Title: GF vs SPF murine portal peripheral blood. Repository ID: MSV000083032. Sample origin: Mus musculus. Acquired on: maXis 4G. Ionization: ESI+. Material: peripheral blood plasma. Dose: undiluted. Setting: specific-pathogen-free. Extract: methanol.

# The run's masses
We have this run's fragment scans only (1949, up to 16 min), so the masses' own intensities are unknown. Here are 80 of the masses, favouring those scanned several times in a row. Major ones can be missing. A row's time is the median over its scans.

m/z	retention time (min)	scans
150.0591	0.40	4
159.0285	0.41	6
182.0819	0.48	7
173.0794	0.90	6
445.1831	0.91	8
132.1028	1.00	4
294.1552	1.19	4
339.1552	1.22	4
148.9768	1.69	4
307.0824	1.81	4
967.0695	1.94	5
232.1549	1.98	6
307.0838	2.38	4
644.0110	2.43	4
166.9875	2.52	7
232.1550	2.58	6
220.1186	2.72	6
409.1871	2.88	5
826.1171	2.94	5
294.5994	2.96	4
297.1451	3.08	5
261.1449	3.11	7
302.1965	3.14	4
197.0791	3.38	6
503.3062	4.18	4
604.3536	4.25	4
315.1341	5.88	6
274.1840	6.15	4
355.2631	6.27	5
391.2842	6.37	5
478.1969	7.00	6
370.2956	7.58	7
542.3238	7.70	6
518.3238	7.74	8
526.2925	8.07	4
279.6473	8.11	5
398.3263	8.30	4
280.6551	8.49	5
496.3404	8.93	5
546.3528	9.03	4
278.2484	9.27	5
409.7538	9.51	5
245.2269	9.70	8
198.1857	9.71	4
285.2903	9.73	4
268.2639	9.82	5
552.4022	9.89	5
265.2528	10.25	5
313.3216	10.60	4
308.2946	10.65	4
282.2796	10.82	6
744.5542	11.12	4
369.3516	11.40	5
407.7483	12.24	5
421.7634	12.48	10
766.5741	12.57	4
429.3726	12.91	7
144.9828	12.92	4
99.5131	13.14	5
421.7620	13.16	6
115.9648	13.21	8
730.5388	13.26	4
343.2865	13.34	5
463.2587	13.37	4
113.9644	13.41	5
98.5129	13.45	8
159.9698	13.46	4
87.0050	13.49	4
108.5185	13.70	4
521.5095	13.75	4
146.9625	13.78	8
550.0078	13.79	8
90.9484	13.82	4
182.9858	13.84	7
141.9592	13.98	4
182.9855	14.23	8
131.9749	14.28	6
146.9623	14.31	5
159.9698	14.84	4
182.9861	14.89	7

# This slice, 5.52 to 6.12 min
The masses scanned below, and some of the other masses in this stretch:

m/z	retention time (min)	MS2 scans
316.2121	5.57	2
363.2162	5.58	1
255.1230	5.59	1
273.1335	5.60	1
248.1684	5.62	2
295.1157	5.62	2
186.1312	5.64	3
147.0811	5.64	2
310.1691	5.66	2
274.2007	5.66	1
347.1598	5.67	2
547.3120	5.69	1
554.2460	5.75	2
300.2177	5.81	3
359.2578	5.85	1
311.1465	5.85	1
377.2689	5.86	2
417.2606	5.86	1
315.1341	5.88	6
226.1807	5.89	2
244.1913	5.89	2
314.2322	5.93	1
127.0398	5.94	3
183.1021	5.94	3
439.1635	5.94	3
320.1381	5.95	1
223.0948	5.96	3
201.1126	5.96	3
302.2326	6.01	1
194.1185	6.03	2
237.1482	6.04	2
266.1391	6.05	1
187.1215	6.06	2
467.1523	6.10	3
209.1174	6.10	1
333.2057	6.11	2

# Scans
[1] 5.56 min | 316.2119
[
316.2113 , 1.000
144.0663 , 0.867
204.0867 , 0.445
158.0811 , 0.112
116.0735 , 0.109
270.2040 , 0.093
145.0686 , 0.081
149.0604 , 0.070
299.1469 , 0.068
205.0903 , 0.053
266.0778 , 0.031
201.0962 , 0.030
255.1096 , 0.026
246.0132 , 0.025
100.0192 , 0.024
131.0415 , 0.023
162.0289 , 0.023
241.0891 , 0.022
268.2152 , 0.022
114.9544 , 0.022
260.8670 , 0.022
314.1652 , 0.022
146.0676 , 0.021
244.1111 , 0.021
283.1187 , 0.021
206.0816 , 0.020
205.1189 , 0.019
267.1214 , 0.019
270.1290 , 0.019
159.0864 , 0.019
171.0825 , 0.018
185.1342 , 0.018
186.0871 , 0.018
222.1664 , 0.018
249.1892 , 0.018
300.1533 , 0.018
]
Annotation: Candidate ion formulas, none certain: C16H30NO5+ 0.63. If right, neutral C16H29NO5, [M+H]+. If C16H30NO5+: assigned ions: 204.0867 C8H14NO5+, 158.0811 C7H12NO3+, 149.0604 C9H9O2+, 144.0663 C6H10NO3+. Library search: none.

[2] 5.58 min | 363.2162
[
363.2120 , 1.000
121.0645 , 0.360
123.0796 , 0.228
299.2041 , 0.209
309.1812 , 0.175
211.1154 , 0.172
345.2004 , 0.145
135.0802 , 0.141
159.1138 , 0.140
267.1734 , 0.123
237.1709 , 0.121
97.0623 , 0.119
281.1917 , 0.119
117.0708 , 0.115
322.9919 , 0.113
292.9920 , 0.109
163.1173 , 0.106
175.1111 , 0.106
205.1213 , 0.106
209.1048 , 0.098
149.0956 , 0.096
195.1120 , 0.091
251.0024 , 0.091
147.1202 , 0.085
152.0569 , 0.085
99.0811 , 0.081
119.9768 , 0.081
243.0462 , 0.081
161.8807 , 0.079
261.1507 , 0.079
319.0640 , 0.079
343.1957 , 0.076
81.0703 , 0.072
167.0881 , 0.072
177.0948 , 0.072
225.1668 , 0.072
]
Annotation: By mass alone: 159.1138 C7H15N2O2+, 117.0708 C9H9+, 99.0811 C6H11O+, 81.0703 C6H9+. No formula scored well. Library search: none.

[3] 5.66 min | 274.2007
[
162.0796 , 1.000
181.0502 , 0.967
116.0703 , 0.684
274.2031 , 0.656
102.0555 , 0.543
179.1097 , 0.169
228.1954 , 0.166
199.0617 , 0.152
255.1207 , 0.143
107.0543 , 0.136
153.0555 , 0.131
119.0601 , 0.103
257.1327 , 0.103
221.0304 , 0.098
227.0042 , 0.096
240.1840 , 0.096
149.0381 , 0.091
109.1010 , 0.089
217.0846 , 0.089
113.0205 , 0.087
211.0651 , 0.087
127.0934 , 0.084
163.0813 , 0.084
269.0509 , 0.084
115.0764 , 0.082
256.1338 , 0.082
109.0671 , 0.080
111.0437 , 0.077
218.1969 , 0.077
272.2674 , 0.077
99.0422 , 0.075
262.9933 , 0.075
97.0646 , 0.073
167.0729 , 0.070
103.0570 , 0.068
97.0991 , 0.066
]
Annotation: Tentative composition C14H28NO4+. Some main peaks are unassigned, so the spectrum may be mixed.

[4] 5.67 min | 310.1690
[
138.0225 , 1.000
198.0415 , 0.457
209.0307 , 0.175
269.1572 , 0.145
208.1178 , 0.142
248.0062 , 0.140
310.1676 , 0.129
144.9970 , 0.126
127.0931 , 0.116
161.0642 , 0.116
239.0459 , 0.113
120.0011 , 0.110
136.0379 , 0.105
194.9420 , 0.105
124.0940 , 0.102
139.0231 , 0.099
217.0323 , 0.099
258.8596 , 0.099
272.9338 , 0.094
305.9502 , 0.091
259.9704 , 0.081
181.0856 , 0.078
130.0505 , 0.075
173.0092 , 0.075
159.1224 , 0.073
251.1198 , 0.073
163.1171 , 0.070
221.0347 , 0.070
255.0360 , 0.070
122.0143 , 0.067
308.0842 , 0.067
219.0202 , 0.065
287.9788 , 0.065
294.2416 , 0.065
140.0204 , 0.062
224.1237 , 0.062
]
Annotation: No formula scored well. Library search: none.

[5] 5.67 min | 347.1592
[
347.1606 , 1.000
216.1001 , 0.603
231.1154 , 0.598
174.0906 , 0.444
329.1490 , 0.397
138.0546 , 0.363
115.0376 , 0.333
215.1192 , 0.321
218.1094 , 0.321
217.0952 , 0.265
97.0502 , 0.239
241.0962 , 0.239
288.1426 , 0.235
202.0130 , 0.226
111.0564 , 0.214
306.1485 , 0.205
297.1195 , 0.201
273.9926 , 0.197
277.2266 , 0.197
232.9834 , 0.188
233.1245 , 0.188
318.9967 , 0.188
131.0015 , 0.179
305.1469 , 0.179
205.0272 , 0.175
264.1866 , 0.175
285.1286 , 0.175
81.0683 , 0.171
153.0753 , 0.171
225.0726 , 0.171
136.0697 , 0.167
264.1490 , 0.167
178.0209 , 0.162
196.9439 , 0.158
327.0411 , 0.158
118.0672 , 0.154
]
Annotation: Tentative composition C18H23N2O5+. A better scan would help confirm this.

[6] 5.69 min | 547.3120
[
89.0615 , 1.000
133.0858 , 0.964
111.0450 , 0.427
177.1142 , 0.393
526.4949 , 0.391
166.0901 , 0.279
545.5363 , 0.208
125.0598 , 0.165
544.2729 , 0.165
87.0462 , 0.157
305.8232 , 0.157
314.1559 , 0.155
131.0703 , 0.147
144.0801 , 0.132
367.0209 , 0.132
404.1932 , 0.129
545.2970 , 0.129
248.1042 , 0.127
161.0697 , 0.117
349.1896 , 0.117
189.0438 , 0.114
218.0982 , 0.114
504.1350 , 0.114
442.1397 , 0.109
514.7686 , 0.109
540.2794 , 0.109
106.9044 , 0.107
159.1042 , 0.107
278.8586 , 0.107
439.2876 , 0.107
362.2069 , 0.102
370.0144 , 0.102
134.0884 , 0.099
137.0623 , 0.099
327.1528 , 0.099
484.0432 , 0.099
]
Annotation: Tentative composition C27H47O11+. Some main peaks are unassigned, so the spectrum may be mixed.

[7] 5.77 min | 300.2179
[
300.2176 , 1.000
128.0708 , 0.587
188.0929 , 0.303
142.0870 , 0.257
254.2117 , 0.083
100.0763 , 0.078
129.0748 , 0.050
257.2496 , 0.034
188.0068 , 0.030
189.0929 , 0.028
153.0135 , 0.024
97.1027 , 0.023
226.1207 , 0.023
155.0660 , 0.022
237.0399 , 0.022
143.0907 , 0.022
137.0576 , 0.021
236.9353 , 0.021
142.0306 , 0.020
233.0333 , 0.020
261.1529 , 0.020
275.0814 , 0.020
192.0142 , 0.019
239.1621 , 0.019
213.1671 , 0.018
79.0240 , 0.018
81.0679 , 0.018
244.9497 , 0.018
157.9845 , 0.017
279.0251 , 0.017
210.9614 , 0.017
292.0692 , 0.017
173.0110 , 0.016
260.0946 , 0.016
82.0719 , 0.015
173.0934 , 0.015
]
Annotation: Ion C16H30NO4+, likely [M+H]+ of C16H29NO4; structure open. Class: Carboxylic acids and derivatives.
Ranked candidates for C16H29NO4 [M+H]+:
- 4-(2-ethylhexoxy)-4-oxo-2-pyrrolidin-1-ylbutanoic acid, CCCCC(CC)COC(=O)CC(C(=O)O)N1CCCC1 (0.22)
- CCCCC(CC)COC(=O)CCN1CCCC1C(=O)O (in silico) (0.08)
- not listed (0.70)
Annotated peaks:
- 300.2176 = C16H30NO4+ precursor
- 254.2117 = C15H28NO2+
- 188.0929 = C8H14NO4+
- 142.0870 = C7H12NO2+
- 128.0708 = C6H10NO2+
- 100.0763 = C5H10NO+

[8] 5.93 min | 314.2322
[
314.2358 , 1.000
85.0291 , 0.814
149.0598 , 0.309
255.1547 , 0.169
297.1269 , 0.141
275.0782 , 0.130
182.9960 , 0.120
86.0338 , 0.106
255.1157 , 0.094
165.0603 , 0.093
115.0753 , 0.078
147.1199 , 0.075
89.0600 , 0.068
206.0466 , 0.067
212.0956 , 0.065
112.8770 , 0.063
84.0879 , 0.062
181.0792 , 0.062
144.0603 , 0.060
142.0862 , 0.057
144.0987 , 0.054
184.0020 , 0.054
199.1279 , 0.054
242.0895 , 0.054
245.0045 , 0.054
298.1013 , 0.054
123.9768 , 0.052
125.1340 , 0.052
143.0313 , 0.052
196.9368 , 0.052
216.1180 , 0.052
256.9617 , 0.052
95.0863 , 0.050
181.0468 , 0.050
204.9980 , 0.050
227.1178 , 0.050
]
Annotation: Tentative composition C17H32NO4+. Class: Fatty Acyls.
Annotated peaks:
- 314.2358 = C17H32NO4+ precursor
- 149.0598 = C9H9O2+
- 142.0862 = C7H12NO2+
- 125.1340 = C9H17+
- 115.0753 = C6H11O2+
- 95.0863 = C7H11+
- 85.0291 = C4H5O2+

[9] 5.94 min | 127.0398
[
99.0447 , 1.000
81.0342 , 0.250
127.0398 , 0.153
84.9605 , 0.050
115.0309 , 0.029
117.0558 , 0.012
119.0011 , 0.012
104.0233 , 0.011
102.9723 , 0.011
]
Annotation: Composition C6H7O3+; not identified further.
Annotated peaks:
- 127.0398 = C6H7O3+ precursor
- 99.0447 = C5H7O2+
- 81.0342 = C5H5O+

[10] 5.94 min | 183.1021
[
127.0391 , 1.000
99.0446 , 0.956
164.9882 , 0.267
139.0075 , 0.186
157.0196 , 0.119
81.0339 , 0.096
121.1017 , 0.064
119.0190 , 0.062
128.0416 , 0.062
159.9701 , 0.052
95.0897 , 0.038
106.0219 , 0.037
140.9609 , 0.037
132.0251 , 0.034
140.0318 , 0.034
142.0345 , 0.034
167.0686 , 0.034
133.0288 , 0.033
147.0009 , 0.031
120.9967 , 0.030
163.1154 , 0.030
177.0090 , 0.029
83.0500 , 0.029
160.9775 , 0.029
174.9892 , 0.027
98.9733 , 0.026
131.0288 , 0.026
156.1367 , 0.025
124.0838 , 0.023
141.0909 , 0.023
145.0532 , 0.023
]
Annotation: Composition C10H15O3+; not identified further.
Annotated peaks:
- 127.0391 = C6H7O3+
- 121.1017 = C9H13+
- 99.0446 = C5H7O2+
- 81.0339 = C5H5O+

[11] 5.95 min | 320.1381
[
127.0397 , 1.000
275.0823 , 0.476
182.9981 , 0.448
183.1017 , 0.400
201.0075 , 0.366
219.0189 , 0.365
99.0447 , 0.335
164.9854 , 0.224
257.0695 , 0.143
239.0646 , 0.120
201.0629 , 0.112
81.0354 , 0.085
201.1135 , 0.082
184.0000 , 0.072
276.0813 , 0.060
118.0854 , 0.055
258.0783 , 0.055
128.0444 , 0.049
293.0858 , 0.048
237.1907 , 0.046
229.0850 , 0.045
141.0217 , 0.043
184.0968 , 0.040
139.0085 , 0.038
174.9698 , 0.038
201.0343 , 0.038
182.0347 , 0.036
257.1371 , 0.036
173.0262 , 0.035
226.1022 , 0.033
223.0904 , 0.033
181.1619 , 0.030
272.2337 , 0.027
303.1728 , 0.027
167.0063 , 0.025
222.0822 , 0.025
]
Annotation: Neutral losses: C2H7N to 275.0823. By mass alone: 127.0397 C6H7O3+, 99.0447 C5H7O2+. No formula scored well. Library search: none.

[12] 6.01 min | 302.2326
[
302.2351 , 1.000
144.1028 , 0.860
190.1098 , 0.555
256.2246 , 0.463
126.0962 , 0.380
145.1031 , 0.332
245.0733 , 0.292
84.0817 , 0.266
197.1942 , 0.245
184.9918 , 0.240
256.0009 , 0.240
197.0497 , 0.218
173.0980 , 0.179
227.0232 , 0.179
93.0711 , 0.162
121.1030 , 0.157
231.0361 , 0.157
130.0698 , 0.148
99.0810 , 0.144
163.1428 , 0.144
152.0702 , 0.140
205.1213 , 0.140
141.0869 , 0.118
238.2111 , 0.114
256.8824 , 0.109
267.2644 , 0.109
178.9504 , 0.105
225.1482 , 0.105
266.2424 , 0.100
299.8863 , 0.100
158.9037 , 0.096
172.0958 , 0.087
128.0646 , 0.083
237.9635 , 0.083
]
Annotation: Composition C16H32NO4+; not identified further. Some main peaks are unassigned, so the spectrum may be mixed.

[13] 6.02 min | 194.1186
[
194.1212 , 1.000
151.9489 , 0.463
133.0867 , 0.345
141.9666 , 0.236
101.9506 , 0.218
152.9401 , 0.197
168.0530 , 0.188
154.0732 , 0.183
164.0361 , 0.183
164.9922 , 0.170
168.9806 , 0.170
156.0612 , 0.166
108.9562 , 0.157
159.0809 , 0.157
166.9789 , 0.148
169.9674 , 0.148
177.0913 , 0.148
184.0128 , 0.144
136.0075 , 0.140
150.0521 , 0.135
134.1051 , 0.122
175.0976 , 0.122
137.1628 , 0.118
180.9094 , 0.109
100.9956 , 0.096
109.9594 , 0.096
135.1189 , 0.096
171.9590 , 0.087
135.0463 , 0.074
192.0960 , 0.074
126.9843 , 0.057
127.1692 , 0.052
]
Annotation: Neutral losses: C3H9N to 135.0463. No formula scored well. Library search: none.

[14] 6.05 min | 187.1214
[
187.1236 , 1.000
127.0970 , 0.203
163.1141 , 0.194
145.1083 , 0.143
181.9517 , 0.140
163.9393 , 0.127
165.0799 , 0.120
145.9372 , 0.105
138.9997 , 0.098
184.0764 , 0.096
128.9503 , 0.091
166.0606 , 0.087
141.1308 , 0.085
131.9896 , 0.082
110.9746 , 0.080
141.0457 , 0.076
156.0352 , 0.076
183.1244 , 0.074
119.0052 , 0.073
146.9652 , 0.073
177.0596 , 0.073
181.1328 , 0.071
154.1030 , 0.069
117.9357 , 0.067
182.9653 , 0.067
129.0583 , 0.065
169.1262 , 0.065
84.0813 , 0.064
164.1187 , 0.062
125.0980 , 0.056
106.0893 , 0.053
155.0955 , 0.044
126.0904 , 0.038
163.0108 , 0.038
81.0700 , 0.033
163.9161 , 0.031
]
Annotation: Neutral losses: CH4O to 155.0955. By mass alone: 84.0813 C5H10N+, 81.0700 C6H9+. No formula scored well. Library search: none.

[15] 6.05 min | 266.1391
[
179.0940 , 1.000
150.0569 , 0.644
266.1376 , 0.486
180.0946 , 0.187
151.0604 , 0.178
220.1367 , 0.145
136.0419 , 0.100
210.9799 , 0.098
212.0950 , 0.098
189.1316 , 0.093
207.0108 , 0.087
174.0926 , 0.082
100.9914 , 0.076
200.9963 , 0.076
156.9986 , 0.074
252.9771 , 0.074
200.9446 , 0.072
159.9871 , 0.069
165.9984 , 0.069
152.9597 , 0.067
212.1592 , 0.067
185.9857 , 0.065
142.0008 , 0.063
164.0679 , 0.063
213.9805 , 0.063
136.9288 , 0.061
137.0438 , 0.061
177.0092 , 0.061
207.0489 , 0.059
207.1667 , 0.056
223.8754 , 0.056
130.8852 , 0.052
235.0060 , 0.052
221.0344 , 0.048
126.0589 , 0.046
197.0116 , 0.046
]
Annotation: Tentative composition C14H20NO4+.

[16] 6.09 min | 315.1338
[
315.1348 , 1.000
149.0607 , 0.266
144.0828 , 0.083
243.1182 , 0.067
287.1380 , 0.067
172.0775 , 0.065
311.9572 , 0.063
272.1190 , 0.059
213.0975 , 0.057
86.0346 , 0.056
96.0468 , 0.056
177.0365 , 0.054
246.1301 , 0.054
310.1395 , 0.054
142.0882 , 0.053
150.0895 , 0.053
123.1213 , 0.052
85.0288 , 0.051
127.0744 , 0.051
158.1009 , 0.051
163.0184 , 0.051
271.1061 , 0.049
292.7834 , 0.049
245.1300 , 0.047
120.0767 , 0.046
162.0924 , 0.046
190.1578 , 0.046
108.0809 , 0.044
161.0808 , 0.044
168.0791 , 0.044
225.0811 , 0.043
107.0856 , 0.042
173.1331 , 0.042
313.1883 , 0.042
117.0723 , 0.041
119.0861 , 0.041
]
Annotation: Tentative composition C17H19N2O4+.

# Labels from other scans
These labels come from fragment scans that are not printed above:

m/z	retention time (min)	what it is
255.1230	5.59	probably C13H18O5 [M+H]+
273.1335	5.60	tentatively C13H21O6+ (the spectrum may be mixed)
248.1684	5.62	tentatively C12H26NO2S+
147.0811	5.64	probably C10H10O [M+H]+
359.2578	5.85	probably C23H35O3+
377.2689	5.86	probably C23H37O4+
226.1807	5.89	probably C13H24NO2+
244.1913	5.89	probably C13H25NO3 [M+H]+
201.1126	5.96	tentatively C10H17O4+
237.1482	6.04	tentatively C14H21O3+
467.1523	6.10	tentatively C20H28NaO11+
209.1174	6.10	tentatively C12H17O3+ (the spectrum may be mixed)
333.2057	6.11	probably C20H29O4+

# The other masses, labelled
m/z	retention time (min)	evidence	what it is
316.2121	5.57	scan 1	unlabelled
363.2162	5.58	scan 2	unlabelled
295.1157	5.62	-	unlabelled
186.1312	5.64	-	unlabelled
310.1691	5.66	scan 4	unlabelled
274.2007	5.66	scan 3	tentatively C14H28NO4+ (the spectrum may be mixed)
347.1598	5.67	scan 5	tentatively C18H23N2O5+
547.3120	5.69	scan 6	tentatively C27H47O11+ (the spectrum may be mixed)
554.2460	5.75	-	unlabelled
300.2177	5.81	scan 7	probably C16H29NO4 [M+H]+
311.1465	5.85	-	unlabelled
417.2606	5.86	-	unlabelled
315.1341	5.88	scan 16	tentatively C17H19N2O4+
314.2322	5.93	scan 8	tentatively C17H32NO4+
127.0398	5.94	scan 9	C6H7O3+
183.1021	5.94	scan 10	C10H15O3+
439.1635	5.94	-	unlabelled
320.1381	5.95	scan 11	unlabelled
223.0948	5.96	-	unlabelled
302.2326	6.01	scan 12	probably C16H32NO4+ (the spectrum may be mixed)
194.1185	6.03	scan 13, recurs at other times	unlabelled (perhaps background, or a peak's tail)
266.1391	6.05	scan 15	tentatively C14H20NO4+
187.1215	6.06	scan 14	unlabelled